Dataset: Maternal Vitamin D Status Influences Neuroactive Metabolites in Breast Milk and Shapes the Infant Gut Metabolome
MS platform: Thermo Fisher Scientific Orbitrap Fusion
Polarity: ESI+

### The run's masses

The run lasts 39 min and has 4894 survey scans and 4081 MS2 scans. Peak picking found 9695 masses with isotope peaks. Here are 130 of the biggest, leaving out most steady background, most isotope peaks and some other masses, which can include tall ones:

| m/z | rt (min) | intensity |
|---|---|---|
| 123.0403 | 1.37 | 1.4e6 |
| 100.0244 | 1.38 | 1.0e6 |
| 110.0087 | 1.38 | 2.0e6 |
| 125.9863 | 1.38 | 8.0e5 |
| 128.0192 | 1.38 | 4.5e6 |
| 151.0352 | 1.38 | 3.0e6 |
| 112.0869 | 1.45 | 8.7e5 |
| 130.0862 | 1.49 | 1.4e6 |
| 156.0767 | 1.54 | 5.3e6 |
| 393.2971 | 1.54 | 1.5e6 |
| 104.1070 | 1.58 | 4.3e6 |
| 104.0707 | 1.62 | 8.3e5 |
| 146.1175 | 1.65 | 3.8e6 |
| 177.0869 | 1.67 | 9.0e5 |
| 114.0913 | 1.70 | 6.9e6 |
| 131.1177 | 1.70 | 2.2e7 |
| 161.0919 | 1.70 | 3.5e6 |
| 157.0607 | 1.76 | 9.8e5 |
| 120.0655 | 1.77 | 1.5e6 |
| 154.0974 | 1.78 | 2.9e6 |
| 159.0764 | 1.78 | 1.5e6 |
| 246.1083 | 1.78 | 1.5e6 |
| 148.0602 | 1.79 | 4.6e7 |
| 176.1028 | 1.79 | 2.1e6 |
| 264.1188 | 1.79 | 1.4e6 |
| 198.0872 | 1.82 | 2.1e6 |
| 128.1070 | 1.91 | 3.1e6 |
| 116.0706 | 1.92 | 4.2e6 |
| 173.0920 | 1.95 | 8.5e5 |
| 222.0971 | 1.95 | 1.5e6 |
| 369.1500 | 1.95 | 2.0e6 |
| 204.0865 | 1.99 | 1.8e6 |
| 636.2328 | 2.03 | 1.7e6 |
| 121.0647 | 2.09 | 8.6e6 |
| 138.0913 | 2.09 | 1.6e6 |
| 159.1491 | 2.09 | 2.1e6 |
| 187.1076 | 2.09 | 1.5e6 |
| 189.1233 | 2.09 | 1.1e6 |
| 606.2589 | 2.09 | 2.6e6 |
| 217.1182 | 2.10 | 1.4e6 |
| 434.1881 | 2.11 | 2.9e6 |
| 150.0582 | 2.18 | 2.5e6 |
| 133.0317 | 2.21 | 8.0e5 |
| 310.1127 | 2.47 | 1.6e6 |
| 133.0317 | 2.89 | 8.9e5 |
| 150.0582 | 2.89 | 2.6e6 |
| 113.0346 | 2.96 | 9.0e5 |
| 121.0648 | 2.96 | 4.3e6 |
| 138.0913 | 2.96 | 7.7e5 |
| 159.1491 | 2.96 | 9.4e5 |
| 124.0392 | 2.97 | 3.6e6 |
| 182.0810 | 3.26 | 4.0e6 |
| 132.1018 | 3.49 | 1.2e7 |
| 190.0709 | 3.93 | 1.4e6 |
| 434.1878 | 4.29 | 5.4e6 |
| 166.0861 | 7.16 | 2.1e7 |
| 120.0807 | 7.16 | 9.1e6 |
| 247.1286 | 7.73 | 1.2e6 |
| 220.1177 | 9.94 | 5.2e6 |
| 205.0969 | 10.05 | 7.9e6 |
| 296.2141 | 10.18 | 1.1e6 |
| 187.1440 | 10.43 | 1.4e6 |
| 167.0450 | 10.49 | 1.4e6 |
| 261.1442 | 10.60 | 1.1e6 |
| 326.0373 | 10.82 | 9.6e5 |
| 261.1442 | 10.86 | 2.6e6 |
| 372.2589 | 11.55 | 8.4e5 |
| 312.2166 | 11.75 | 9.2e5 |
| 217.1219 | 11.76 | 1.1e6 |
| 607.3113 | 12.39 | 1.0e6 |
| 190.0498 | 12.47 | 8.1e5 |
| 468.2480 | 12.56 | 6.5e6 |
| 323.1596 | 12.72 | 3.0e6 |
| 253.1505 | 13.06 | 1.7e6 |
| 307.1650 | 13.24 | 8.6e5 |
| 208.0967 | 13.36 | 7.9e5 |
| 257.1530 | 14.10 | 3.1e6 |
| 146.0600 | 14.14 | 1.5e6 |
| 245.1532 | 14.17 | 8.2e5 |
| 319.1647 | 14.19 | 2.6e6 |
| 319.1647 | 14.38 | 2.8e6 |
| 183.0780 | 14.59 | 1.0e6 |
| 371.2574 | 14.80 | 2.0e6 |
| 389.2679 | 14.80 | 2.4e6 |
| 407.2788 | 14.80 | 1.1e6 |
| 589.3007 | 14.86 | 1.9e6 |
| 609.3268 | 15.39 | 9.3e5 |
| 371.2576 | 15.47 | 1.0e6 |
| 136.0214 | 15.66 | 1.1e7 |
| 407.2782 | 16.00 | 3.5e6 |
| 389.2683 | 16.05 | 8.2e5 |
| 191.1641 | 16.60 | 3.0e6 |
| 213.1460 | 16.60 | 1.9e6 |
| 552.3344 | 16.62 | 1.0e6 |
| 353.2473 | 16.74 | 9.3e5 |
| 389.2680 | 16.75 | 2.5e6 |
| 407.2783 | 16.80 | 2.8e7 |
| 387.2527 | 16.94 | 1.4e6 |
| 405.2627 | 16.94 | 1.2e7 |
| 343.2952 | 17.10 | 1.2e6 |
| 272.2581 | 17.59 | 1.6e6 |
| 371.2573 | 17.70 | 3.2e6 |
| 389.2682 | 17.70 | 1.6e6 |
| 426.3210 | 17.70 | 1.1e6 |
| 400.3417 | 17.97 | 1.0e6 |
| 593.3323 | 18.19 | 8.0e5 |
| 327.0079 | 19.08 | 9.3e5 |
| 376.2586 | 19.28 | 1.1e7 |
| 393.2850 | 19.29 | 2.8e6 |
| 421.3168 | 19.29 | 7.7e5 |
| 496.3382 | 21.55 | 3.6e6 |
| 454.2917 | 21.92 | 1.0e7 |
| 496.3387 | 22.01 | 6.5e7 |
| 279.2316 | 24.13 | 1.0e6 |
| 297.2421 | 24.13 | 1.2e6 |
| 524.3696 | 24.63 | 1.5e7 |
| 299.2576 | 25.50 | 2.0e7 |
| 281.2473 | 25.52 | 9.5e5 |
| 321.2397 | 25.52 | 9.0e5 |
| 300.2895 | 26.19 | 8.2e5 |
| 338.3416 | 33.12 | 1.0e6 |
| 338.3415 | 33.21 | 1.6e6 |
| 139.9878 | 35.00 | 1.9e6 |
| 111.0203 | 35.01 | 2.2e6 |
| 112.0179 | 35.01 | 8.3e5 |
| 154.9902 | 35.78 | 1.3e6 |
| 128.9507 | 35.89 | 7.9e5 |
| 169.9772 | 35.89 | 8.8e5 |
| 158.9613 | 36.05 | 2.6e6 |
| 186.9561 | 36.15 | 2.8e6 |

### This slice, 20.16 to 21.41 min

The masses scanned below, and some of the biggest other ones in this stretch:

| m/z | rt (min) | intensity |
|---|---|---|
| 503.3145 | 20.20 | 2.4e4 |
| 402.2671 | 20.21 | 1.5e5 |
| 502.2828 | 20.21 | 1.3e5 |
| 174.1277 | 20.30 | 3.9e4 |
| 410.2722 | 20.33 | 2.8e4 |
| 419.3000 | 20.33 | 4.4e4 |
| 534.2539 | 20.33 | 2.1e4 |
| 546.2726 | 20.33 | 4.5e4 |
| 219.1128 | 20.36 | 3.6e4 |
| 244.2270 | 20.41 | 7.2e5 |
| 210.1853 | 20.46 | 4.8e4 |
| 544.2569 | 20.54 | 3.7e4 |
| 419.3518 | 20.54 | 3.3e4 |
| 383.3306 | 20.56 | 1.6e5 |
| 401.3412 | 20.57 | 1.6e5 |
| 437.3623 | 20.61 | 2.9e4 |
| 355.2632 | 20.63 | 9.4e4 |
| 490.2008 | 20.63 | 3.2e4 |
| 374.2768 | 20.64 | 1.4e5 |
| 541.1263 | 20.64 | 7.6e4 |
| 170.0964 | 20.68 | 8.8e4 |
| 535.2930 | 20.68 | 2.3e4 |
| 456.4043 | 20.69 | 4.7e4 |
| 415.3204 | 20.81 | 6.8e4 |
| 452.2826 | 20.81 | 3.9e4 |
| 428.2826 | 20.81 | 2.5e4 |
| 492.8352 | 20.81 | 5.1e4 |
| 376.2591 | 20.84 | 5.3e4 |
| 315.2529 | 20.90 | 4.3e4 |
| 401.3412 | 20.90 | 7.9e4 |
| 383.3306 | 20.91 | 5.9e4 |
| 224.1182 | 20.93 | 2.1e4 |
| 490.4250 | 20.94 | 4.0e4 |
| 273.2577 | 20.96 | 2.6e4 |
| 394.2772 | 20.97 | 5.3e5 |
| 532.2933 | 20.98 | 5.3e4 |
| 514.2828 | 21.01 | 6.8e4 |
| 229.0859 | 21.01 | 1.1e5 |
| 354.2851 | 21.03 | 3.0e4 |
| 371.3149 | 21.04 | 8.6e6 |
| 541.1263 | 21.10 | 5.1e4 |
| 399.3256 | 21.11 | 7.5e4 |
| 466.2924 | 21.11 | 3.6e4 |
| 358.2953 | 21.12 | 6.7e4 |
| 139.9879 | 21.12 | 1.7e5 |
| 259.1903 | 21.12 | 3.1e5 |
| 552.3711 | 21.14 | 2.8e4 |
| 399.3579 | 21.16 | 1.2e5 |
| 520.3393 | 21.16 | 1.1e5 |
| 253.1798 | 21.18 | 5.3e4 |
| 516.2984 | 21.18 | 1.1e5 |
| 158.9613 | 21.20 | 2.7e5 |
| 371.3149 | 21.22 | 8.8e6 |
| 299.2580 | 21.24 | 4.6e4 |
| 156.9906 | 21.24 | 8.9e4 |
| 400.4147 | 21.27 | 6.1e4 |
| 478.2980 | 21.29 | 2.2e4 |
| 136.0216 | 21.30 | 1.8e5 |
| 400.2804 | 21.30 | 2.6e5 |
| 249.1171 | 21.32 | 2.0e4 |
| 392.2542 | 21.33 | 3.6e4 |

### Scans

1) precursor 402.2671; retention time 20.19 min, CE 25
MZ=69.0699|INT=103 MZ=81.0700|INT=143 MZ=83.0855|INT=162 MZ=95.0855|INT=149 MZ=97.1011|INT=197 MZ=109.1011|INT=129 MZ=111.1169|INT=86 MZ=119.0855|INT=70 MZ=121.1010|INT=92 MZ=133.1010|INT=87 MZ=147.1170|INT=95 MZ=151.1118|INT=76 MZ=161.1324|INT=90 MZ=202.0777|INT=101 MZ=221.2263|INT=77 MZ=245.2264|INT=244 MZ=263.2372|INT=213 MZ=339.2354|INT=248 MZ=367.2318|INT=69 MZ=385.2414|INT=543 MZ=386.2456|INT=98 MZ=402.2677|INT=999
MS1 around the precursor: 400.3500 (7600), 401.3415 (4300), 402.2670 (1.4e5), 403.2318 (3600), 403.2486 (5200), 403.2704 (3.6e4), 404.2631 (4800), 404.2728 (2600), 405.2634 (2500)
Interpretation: Tentative composition C21H40NO4S+. Confidence 0.85.
Assigned peaks: 402.2677 C21H40NO4S+ (precursor); 385.2414 C21H37O4S+; 339.2354 C20H35O2S+; 263.2372 C18H31O+; 245.2264 C18H29+; 221.2263 C16H29+; 161.1324 C12H17+; 151.1118 C10H15O+; 147.1170 C11H15+; 133.1010 C10H13+; 121.1010 C9H13+; 119.0855 C9H11+; 111.1169 C8H15+; 109.1011 C8H13+; 97.1011 C7H13+; 95.0855 C7H11+; 83.0855 C6H11+; 81.0700 C6H9+; 69.0699 C5H9+

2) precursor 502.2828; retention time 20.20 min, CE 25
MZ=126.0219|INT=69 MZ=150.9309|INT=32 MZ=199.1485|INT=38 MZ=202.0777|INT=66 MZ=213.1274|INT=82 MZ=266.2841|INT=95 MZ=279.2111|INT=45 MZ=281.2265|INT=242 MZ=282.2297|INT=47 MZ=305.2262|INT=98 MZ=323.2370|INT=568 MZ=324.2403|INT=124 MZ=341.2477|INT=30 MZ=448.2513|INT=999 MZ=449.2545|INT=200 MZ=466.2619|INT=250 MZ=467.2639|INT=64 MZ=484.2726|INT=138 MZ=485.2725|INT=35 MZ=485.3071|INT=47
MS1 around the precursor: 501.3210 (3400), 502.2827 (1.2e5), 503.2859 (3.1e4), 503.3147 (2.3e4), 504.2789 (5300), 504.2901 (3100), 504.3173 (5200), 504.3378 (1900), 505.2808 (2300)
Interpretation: C25H43NO7S, [M+H]+: CC(CC(=O)NCCS(=O)(=O)O)C1CCC2C3C(O)CC4CC(O)CCC4(C)C3CC(O)C12C or an isomer (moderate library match).
Assigned peaks: 466.2619 C25H40NO5S+; 448.2513 C25H38NO4S+; 341.2477 C23H33O2+; 323.2370 C23H31O+; 305.2262 C23H29+; 213.1274 C15H17O+; 199.1485 C15H19+; 126.0219 C2H8NO3S+

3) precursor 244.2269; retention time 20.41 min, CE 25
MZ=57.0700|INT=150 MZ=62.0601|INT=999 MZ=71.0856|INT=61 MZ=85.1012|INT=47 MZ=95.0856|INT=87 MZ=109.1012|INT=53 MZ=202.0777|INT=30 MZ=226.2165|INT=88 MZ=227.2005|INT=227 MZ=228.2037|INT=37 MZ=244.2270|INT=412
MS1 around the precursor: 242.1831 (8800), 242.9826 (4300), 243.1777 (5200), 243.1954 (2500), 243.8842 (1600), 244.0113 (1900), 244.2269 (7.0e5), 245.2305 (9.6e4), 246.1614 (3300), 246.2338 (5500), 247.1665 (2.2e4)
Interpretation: Level 2: N-lauroylethanolamine | C14H29NO2 | [M+H]+ | CCCCCCCCCCCC(=O)NCCO Shorthand NAE 12:0. Branching and double-bond position are not determined by this spectrum.
Assigned peaks: 244.2270 C14H30NO2+ (precursor); 227.2005 C14H27O2+; 226.2165 C14H28NO+; 109.1012 C8H13+; 95.0856 C7H11+; 71.0856 C5H11+; 62.0601 C2H8NO+; 57.0700 C4H9+

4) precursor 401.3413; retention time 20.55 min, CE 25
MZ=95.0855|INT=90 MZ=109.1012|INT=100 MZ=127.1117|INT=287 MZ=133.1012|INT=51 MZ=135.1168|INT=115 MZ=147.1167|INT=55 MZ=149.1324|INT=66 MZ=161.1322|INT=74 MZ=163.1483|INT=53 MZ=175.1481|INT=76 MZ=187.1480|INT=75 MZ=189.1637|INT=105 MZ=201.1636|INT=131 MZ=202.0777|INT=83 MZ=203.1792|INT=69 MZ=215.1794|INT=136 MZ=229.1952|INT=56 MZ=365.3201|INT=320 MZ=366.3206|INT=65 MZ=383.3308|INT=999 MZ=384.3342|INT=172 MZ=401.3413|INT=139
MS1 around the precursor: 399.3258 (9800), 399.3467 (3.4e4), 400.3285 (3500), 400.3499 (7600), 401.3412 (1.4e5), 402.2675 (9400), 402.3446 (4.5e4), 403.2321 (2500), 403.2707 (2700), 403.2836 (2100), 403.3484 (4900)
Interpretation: Ion formula C27H45O2+; adduct and structure open. Confidence 1.00.
Assigned peaks: 401.3413 C27H45O2+ (precursor); 383.3308 C27H43O+; 365.3201 C27H41+; 229.1952 C17H25+; 215.1794 C16H23+; 203.1792 C15H23+; 201.1636 C15H21+; 189.1637 C14H21+; 187.1480 C14H19+; 175.1481 C13H19+; 163.1483 C12H19+; 161.1322 C12H17+; 149.1324 C11H17+; 147.1167 C11H15+; 135.1168 C10H15+; 133.1012 C10H13+; 127.1117 C8H15O+; 109.1012 C8H13+; 95.0855 C7H11+

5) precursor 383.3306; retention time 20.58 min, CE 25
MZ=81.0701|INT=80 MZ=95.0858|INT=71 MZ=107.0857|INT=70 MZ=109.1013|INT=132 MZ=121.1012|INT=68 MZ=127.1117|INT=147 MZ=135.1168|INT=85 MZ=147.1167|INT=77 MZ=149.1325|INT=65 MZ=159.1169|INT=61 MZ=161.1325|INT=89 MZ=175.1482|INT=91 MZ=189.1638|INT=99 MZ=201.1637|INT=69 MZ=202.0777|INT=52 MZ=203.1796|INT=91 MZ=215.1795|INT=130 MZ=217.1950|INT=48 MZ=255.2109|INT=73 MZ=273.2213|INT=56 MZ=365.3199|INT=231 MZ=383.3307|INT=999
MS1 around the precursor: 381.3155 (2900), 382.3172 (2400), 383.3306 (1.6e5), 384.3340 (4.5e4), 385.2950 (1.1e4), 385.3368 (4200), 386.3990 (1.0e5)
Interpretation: Appears at about the same time as scan 4, whose fragments include this mass, so it may be a piece broken off in the ion source. From this scan alone: Ion formula C27H43O+; adduct and structure open. Confidence 1.00.
Assigned peaks: 383.3307 C27H43O+ (precursor); 365.3199 C27H41+; 273.2213 C19H29O+; 255.2109 C19H27+; 217.1950 C16H25+; 215.1795 C16H23+; 203.1796 C15H23+; 201.1637 C15H21+; 189.1638 C14H21+; 175.1482 C13H19+; 161.1325 C12H17+; 159.1169 C12H15+; 149.1325 C11H17+; 147.1167 C11H15+; 135.1168 C10H15+; 127.1117 C8H15O+; 121.1012 C9H13+; 109.1013 C8H13+; 107.0857 C8H11+; 95.0858 C7H11+; 81.0701 C6H9+

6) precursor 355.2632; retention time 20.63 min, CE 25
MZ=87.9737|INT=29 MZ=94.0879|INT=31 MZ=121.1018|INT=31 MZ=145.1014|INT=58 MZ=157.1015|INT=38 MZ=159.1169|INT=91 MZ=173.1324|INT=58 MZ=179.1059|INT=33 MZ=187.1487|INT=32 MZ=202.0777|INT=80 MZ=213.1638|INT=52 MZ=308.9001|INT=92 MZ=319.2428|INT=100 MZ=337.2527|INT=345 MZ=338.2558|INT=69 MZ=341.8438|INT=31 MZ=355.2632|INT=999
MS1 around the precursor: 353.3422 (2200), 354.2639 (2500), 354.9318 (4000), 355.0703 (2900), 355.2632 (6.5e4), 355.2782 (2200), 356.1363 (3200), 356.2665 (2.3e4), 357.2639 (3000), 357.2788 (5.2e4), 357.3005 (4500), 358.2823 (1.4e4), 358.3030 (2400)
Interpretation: Ion formula C24H35O2+; adduct and structure open. Confidence 0.95.
Candidates for C24H34O2 [M+H]+, with the chance of each: CC(CCC(=O)O)C1CCC2C3=CC=C4CCCCC4(C)C3=CCC21C, p=10%; something else, p=90%
Assigned peaks: 355.2632 C24H35O2+ (precursor); 337.2527 C24H33O+; 319.2428 C24H31+; 213.1638 C16H21+; 187.1487 C14H19+; 179.1059 C11H15O2+; 173.1324 C13H17+; 159.1169 C12H15+; 157.1015 C12H13+; 145.1014 C11H13+; 121.1018 C9H13+

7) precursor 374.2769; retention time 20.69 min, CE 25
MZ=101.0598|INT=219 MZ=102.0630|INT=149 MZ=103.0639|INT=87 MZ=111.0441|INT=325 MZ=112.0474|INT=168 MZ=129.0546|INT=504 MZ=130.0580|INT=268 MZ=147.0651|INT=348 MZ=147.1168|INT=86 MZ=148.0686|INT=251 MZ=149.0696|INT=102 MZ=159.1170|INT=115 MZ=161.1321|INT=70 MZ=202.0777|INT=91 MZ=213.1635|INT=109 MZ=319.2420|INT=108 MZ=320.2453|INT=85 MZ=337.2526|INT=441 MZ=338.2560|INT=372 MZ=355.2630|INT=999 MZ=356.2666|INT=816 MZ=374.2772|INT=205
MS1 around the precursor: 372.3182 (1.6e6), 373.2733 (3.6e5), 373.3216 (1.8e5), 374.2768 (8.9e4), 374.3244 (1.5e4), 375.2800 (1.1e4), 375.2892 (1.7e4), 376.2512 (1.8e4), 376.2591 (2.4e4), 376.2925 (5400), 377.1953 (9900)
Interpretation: Losses from the precursor: H2O to 356.2666, 2 H2O to 338.2560. Small ions: 161.1321 C12H17+, 159.1170 C12H15+, 147.1168 C11H15+, 147.0651 C6H11O4+, 129.0546 C6H9O3+, 111.0441 C6H7O2+, 101.0598 C5H9O2+.

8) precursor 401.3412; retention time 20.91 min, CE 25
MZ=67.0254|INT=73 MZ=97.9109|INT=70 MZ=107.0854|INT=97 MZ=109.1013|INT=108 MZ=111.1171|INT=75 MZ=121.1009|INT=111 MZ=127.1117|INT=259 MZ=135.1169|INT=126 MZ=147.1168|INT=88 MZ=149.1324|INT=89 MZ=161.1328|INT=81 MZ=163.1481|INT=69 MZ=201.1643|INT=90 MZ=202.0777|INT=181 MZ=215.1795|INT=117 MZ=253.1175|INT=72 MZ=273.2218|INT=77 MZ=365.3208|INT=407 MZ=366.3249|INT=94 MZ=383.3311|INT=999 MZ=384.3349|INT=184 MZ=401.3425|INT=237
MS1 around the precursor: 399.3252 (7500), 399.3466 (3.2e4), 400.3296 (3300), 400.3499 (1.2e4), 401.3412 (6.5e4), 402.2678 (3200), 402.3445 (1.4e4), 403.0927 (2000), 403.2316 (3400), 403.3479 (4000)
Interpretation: Ion formula C27H45O2+; adduct and structure open. Confidence 0.99. Class: Steroids and steroid derivatives.
Assigned peaks: 401.3425 C27H45O2+ (precursor); 383.3311 C27H43O+; 365.3208 C27H41+; 273.2218 C19H29O+; 215.1795 C16H23+; 201.1643 C15H21+; 163.1481 C12H19+; 161.1328 C12H17+; 149.1324 C11H17+; 147.1168 C11H15+; 135.1169 C10H15+; 127.1117 C8H15O+; 121.1009 C9H13+; 111.1171 C8H15+; 109.1013 C8H13+; 107.0854 C8H11+

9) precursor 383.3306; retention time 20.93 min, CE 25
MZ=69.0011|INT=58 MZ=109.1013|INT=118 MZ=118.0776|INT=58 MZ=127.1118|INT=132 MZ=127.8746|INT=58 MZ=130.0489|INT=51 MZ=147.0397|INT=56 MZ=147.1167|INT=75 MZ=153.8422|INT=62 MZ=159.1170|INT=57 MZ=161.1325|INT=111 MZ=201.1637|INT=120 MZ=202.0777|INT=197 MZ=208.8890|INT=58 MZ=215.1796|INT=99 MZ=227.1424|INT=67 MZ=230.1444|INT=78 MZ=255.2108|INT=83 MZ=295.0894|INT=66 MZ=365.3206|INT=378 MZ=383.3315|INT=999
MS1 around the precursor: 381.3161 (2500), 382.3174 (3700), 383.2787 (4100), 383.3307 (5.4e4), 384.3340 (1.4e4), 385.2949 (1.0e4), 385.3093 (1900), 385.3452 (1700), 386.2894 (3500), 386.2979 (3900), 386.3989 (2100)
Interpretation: Appears at about the same time as scan 8, whose fragments include this mass, so it may be a piece formed before the scan. Without that clue: Ion formula C27H43O+; adduct and structure open. Confidence 0.95.
Assigned peaks: 383.3315 C27H43O+ (precursor); 365.3206 C27H41+; 255.2108 C19H27+; 227.1424 C16H19O+; 215.1796 C16H23+; 201.1637 C15H21+; 161.1325 C12H17+; 159.1170 C12H15+; 147.1167 C11H15+; 127.1118 C8H15O+; 118.0776 C9H10+•; 109.1013 C8H13+

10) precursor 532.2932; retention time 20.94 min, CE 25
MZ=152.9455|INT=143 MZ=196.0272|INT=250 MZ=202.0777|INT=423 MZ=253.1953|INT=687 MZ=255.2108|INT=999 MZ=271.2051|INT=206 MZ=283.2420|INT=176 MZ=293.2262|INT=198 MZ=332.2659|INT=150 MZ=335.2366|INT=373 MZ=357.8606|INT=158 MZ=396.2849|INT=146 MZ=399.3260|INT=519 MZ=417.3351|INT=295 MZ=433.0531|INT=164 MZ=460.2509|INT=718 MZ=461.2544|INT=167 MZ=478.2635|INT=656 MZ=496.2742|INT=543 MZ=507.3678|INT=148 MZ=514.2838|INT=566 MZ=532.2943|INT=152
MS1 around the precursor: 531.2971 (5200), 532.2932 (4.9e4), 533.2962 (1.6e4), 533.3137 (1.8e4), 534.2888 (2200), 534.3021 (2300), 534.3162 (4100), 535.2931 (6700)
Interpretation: Tentative composition C26H46NO8S+. Confidence 0.79.
Candidates for C26H45NO8S [M+H]+, with the chance of each: CCC12CCC(O)CC1C(O)C(O)C1C3CCC(C(C)CCC(=O)NCCS(=O)(=O)O)C3C(O)CC12, p=15%; CC(CCC(=O)NCCS(=O)(=O)O)C1CCC2C3C(O)CC4C(O)C(O)CCC4(C)C3CC(O)C12C, p=12%; CC(CC(O)C(=O)NCCS(=O)(=O)O)C1CC(O)C2C3C(O)CC4CC(O)CCC4(C)C3CCC12C, p=6%; CC(CC(O)C(=O)NCCS(=O)(=O)O)C1CCC2C3C(O)CC4CC(O)CCC4(C)C3CC(O)C12C, p=6%; CC(CCC(=O)NCCS(=O)(=O)O)C1CCC2C3C(O)C(O)C4CC(O)CCC4(C)C3CC(O)C12C (in silico), p=4%; something else, p=57%
Assigned peaks: 532.2943 C26H46NO8S+ (precursor); 514.2838 C26H44NO7S+; 496.2742 C26H42NO6S+; 478.2635 C26H40NO5S+; 460.2509 C26H38NO4S+; 335.2366 C24H31O+; 283.2420 C21H31+; 271.2051 C19H27O+; 255.2108 C19H27+; 253.1953 C19H25+; 196.0272 C5H10NO5S+

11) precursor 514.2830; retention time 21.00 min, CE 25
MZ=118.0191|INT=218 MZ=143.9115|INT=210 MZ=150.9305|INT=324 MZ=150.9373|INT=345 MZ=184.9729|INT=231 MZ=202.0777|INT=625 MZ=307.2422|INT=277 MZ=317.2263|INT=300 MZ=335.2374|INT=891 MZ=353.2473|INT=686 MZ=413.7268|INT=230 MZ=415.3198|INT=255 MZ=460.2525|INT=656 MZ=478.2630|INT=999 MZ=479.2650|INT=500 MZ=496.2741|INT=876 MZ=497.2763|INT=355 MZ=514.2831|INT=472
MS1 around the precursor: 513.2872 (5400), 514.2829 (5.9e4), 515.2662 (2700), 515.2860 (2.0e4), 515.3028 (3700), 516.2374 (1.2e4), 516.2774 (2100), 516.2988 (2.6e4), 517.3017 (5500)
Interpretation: Elutes with scan 10, which has this ion among its fragments, so it may be a piece broken off in the ion source. From this scan alone: Ion formula C26H44NO7S+; adduct and structure open. Confidence 0.94.
Candidates for C26H43NO7S [M+H]+, with the chance of each: 7-oxo-taurodeoxycholate, CC(CCC(=O)NCCS(=O)(=O)O)C1CCC2C3C(=O)CC4CC(O)CCC4(C)C3CC(O)C12C, p=39%; CC(CCC(=O)NCCS(=O)(=O)O)C1CCC2C3C(=CC(O)C12C)C1(C)CCC(O)CC1CC3O, p=4%; CC(CCC(=O)NCCS(=O)(=O)O)C1CCC2C3C(O)CC4CC(O)CCC4(C)C3CC(=O)C12C, p=3%; something else, p=54%
Assigned peaks: 514.2831 C26H44NO7S+ (precursor); 496.2741 C26H42NO6S+; 478.2630 C26H40NO5S+; 460.2525 C26H38NO4S+; 353.2473 C24H33O2+; 335.2374 C24H31O+; 317.2263 C24H29+; 307.2422 C23H31+

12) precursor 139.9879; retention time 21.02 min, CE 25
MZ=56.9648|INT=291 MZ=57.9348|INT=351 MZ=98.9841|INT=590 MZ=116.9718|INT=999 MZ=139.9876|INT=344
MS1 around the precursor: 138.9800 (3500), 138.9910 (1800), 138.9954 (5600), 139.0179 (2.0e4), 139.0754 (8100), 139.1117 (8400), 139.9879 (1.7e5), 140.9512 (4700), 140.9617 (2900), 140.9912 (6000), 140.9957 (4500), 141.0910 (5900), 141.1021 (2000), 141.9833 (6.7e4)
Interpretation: Reads as inorganic or metal-containing ion. Confidence 0.80.

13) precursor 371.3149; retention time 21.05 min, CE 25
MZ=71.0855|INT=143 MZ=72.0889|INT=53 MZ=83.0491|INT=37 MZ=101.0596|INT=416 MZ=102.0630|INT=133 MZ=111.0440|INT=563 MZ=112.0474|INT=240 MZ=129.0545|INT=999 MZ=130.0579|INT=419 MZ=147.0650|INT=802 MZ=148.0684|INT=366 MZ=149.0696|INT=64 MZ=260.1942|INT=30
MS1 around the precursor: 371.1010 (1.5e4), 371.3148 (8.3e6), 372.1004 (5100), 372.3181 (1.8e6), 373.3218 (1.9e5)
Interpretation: [M+H]+ of C22H42O4; best candidate, uncertain: Di(2-ethylhexyl) adipate, CCCCC(CC)COC(=O)CCCCC(=O)OCC(CC)CCCC. Confidence 0.69. Class: Fatty Acyls.
Candidates for C22H42O4 [M+H]+, with the chance of each: Di(2-ethylhexyl) adipate, CCCCC(CC)COC(=O)CCCCC(=O)OCC(CC)CCCC, p=69%; something else, p=31%
Assigned peaks: 147.0650 C6H11O4+; 129.0545 C6H9O3+; 111.0440 C6H7O2+; 101.0596 C5H9O2+; 71.0855 C5H11+

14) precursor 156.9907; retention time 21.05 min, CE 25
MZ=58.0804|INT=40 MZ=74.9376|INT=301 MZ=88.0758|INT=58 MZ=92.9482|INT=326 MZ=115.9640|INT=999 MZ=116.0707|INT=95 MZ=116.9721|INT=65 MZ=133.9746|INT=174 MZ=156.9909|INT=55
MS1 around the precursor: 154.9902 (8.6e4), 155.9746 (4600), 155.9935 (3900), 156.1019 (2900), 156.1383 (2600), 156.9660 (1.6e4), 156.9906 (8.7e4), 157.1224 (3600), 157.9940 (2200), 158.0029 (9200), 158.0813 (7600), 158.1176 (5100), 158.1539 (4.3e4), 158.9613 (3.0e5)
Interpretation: Reads as inorganic or metal-containing ion. Confidence 0.80.

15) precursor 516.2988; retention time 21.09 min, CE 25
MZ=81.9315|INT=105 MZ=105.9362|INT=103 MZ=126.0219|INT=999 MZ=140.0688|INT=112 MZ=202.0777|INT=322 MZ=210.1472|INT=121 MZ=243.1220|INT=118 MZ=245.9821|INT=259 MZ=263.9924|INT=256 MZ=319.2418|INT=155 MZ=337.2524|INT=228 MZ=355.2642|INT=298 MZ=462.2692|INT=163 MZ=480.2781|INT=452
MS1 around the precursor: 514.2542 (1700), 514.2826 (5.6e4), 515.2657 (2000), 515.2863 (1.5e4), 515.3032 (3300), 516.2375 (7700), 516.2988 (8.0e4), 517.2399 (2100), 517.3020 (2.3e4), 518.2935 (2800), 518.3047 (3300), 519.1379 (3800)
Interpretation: Ion C26H46NO7S+, likely [M+H]+ of C26H45NO7S; structure open. Confidence 0.95.
Candidates for C26H45NO7S [M+H]+, with the chance of each: CC(CCC(=O)O)C1CCC2C3C(O)CC4CC(NCCS(=O)(=O)O)CCC4(C)C3CC(O)C12C, p=26%; taurohyocholic acid, CC(CCC(=O)NCCS(=O)(=O)O)C1CCC2C3C(O)C(O)C4CC(O)CCC4(C)C3CCC12C, p=14%; CC(CCC(=O)NCCS(=O)(=O)O)C1CCC2C3(O)CCC4CC(O)CCC4(C)C3CC(O)C12C, p=7%; CC(CCC(=O)NCCS(=O)(=O)O)C1CCC2(O)C3C(O)CC4CC(O)CCC4(C)C3CCC12C, p=6%; something else, p=47%
Assigned peaks: 480.2781 C26H42NO5S+; 355.2642 C24H35O2+; 337.2524 C24H33O+; 319.2418 C24H31+; 245.9821 C8H6O7S+•; 243.1220 C12H19O5+; 126.0219 C2H8NO3S+

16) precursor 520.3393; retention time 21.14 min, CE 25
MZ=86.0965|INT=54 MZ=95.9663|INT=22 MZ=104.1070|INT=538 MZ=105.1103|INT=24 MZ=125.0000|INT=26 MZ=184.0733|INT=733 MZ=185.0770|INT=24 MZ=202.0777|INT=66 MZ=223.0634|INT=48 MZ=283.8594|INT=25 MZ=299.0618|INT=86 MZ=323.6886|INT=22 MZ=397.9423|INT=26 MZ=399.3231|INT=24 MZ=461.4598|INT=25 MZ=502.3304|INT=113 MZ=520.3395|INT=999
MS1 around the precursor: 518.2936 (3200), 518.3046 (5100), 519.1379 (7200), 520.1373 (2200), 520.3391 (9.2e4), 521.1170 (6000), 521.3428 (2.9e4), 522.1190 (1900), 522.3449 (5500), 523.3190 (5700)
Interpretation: Level 3: LPC 18:2 | C26H50NO7P | [M+H]+. The chain is known only by its carbons and double bonds.
Assigned peaks: 520.3395 C26H51NO7P+ (precursor); 502.3304 C26H49NO6P+; 184.0733 C5H15NO4P+; 104.1070 C5H14NO+; 86.0965 C5H12N+

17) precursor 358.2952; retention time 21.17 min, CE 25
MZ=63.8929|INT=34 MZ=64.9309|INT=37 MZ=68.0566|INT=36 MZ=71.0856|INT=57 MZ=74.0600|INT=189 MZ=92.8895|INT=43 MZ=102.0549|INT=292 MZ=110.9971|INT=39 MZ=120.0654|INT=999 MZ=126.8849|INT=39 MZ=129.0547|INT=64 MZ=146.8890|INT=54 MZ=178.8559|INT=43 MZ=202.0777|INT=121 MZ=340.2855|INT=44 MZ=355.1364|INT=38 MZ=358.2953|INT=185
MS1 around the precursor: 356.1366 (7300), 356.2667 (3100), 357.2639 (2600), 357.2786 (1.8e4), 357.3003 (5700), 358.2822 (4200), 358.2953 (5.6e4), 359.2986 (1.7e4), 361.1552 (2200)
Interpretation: Ion formula C20H40NO4+; adduct and structure open. Confidence 1.00.
Assigned peaks: 358.2953 C20H40NO4+ (precursor); 340.2855 C20H38NO3+; 129.0547 C6H9O3+; 120.0654 C4H10NO3+; 102.0549 C4H8NO2+; 74.0600 C3H8NO+; 71.0856 C5H11+

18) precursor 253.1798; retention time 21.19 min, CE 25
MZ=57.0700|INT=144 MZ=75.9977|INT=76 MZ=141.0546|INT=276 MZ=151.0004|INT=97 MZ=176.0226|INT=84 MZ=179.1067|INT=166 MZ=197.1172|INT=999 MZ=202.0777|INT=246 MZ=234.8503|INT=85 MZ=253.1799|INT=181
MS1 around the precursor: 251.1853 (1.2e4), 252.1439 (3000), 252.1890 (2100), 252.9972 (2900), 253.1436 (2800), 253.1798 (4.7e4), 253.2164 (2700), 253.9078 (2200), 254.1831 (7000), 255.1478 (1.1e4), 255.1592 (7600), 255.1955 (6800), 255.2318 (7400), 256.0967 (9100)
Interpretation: Ion C15H25O3+, likely [M+H]+ of C15H24O3; structure open. Confidence 0.94.
Assigned peaks: 253.1799 C15H25O3+ (precursor); 197.1172 C11H17O3+; 179.1067 C11H15O2+; 141.0546 C7H9O3+; 57.0700 C4H9+

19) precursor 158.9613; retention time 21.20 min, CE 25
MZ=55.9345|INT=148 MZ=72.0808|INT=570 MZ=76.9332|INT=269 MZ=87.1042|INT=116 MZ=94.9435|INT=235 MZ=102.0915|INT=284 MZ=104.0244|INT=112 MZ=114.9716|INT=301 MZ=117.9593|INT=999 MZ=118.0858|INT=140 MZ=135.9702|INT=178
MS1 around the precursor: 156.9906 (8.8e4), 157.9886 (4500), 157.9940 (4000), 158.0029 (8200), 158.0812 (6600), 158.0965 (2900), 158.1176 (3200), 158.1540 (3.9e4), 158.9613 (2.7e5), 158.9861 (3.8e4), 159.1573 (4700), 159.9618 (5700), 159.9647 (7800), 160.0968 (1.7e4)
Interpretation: Reads as salt cluster ion. Confidence 0.80.

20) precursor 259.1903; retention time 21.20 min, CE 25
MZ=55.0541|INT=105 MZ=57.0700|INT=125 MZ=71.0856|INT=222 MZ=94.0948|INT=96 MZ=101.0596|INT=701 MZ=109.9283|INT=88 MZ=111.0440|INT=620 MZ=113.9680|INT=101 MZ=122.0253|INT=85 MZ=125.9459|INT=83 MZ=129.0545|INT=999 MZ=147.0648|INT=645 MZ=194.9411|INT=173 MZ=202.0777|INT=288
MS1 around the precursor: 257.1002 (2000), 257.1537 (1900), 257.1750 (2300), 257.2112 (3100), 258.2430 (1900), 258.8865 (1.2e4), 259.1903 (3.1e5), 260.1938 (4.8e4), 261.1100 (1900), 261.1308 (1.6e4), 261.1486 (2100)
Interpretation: Likely Mono(2-ethylhexyl) adipate, CCCCC(CC)COC(=O)CCCCC(=O)O or a close isomer (C14H26O4, [M+H]+). Confidence 0.81.
Candidates for C14H26O4 [M+H]+, with the chance of each: Mono(2-ethylhexyl) adipate, CCCCC(CC)COC(=O)CCCCC(=O)O, p=20%; Diisobutyl adipate, CC(C)COC(=O)CCCCC(=O)OCC(C)C, p=4%; something else, p=76%
Assigned peaks: 147.0648 C6H11O4+; 129.0545 C6H9O3+; 111.0440 C6H7O2+; 101.0596 C5H9O2+; 71.0856 C5H11+; 57.0700 C4H9+; 55.0541 C4H7+

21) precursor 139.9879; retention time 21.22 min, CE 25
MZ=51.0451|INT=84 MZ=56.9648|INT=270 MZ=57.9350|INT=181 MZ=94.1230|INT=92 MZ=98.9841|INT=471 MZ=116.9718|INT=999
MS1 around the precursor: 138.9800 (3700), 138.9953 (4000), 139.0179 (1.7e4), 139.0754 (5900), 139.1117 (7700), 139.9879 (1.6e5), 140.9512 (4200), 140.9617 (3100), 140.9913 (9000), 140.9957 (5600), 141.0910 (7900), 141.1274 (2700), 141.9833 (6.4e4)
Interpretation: Reads as inorganic or metal-containing ion. Confidence 0.80.

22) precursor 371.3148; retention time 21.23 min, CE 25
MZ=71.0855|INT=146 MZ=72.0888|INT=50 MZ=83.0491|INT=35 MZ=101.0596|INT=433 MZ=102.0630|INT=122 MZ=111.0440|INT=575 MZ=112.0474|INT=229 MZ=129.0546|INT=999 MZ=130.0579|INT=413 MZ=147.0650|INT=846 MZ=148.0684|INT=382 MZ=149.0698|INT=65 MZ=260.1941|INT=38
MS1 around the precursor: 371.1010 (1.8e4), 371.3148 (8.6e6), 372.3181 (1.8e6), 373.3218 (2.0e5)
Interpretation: [M+H]+ of C22H42O4; best candidate, uncertain: Di(2-ethylhexyl) adipate, CCCCC(CC)COC(=O)CCCCC(=O)OCC(CC)CCCC. Confidence 0.69. Class: Fatty Acyls.
Candidates for C22H42O4 [M+H]+, with the chance of each: Di(2-ethylhexyl) adipate, CCCCC(CC)COC(=O)CCCCC(=O)OCC(CC)CCCC, p=69%; something else, p=31%
Assigned peaks: 147.0650 C6H11O4+; 129.0546 C6H9O3+; 111.0440 C6H7O2+; 101.0596 C5H9O2+; 71.0855 C5H11+

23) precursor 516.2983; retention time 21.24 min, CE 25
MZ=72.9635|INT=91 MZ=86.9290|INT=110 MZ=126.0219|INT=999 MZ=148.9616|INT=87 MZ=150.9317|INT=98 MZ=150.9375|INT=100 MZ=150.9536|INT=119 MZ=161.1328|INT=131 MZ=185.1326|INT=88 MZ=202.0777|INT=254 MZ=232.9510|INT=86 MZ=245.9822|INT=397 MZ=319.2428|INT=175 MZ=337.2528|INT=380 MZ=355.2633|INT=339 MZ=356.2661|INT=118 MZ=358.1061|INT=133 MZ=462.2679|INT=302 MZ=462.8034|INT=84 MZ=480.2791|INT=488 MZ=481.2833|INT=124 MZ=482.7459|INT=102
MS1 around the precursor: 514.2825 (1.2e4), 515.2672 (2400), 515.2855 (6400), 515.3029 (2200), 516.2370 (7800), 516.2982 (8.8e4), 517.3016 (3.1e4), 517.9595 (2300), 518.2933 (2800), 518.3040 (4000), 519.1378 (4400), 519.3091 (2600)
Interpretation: Ion C26H46NO7S+, likely [M+H]+ of C26H45NO7S; structure open. Confidence 0.98.
Candidates for C26H45NO7S [M+H]+, with the chance of each: CC(CCC(=O)O)C1CCC2C3C(O)CC4CC(NCCS(=O)(=O)O)CCC4(C)C3CC(O)C12C, p=26%; taurohyocholic acid, CC(CCC(=O)NCCS(=O)(=O)O)C1CCC2C3C(O)C(O)C4CC(O)CCC4(C)C3CCC12C, p=16%; CC(CCC(=O)NCCS(=O)(=O)O)C1CCC2C3(O)CCC4CC(O)CCC4(C)C3CC(O)C12C, p=8%; CC(CCC(=O)NCCS(=O)(=O)O)C1CCC2C3C(O)CC4CC(O)CCC4(C)C3C(O)CC12C, p=3%; something else, p=47%
Assigned peaks: 480.2791 C26H42NO5S+; 462.2679 C26H40NO4S+; 355.2633 C24H35O2+; 337.2528 C24H33O+; 319.2428 C24H31+; 245.9822 C8H6O7S+•; 185.1326 C14H17+; 161.1328 C12H17+; 126.0219 C2H8NO3S+

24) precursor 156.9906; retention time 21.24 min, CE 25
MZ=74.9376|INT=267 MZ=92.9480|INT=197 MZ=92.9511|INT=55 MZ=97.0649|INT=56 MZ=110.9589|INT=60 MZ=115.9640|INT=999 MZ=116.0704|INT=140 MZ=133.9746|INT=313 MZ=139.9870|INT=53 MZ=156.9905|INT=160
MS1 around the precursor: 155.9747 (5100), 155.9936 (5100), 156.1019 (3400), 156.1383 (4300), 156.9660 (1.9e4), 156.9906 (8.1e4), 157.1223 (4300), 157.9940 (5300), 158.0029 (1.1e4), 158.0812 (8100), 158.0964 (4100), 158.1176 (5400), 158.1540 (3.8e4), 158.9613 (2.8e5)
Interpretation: Reads as inorganic or metal-containing ion. Confidence 0.80.

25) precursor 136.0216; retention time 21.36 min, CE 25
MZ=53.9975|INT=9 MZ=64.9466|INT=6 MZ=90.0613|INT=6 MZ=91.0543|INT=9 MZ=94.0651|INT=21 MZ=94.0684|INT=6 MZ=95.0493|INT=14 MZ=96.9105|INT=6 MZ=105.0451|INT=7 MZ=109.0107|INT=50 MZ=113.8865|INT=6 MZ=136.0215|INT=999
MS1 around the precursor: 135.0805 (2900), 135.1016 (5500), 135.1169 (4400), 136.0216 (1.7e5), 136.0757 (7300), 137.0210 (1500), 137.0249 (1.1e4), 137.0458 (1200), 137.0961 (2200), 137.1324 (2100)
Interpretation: Ion formula C7H6NS+; adduct and structure open.

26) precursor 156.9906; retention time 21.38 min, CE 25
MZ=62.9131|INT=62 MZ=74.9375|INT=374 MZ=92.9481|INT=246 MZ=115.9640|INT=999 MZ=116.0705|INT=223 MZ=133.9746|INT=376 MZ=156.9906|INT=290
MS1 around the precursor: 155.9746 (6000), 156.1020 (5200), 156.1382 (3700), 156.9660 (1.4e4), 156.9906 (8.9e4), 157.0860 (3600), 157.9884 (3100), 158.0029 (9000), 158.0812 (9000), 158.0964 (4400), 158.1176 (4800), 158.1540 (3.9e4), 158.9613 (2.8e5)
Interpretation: Reads as inorganic or metal-containing ion. Confidence 0.80.

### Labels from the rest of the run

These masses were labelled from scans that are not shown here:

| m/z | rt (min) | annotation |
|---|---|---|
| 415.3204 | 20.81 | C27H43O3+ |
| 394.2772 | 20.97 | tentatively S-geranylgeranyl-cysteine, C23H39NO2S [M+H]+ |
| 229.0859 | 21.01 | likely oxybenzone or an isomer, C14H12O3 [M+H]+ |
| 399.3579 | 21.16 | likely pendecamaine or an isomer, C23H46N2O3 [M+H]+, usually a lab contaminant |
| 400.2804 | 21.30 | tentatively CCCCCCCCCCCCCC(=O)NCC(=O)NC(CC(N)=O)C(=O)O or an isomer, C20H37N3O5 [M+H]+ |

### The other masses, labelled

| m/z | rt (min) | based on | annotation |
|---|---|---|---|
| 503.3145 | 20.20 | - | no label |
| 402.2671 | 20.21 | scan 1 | tentatively C21H40NO4S+ |
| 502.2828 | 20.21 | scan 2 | tentatively CC(CC(=O)NCCS(=O)(=O)O)C1CCC2C3C(O)CC4CC(O)CCC4(C)C3CC(O)C12C or an isomer, C25H43NO7S [M+H]+ |
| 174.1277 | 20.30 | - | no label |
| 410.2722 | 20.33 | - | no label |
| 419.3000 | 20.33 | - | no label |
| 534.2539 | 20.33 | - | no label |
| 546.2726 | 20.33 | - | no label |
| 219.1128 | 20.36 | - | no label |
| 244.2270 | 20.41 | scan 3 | putatively N-lauroylethanolamine or an isomer, C14H29NO2 [M+H]+ |
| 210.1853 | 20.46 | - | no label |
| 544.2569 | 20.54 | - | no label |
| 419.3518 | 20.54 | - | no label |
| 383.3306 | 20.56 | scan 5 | C27H43O+ |
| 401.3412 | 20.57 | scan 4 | C27H45O2+ |
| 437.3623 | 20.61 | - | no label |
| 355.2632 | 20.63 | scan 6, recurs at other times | C24H35O2+ (perhaps background, or a peak's tail) |
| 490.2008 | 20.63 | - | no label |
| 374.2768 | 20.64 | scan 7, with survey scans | probably an isotope peak of 373.2734 |
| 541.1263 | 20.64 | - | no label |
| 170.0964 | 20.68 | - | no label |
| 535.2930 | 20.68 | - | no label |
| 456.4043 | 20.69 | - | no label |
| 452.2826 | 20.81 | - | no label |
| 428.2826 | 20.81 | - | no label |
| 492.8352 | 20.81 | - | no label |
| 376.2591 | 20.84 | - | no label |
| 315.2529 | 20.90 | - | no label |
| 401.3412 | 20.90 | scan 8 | C27H45O2+ |
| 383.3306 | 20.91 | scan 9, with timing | C27H43O+, probably an in-source fragment of the molecule that gives 401.3412 (C27H45O2+) |
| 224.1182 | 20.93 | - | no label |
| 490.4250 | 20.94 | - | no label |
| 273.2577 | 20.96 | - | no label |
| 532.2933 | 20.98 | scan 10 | tentatively C26H46NO8S+ |
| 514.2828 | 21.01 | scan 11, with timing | C26H44NO7S+, probably an in-source fragment of the molecule that gives 532.2933 (tentatively C26H46NO8S+) |
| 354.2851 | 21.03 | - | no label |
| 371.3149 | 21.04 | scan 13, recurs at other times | tentatively Di(2-ethylhexyl) adipate, C22H42O4 [M+H]+, usually a lab contaminant (perhaps background, or a peak's tail) |
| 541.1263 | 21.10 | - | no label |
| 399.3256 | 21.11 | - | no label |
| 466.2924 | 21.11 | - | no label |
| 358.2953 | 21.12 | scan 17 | C20H40NO4+ |
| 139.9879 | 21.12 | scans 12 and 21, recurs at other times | probably an inorganic or metal-containing ion (perhaps background, or a peak's tail) |
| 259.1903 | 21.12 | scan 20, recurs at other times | likely Mono(2-ethylhexyl) adipate or an isomer, C14H26O4 [M+H]+, usually a lab contaminant (perhaps background, or a peak's tail) |
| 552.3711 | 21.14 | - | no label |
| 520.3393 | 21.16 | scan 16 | LPC 18:2, C26H50NO7P [M+H]+ |
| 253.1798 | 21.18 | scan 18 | probably C15H24O3 [M+H]+ |
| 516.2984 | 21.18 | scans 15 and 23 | probably C26H45NO7S [M+H]+ |
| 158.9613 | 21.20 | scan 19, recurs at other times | probably a salt cluster ion (perhaps background, or a peak's tail) |
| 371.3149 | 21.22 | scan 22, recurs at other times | tentatively Di(2-ethylhexyl) adipate, C22H42O4 [M+H]+, usually a lab contaminant (perhaps background, or a peak's tail) |
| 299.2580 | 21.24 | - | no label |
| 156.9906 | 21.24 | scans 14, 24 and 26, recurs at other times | probably an inorganic or metal-containing ion (perhaps background, or a peak's tail) |
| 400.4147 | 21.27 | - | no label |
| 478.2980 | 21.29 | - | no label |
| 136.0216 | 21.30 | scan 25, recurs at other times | probably C7H6NS+ (perhaps background, or a peak's tail) |
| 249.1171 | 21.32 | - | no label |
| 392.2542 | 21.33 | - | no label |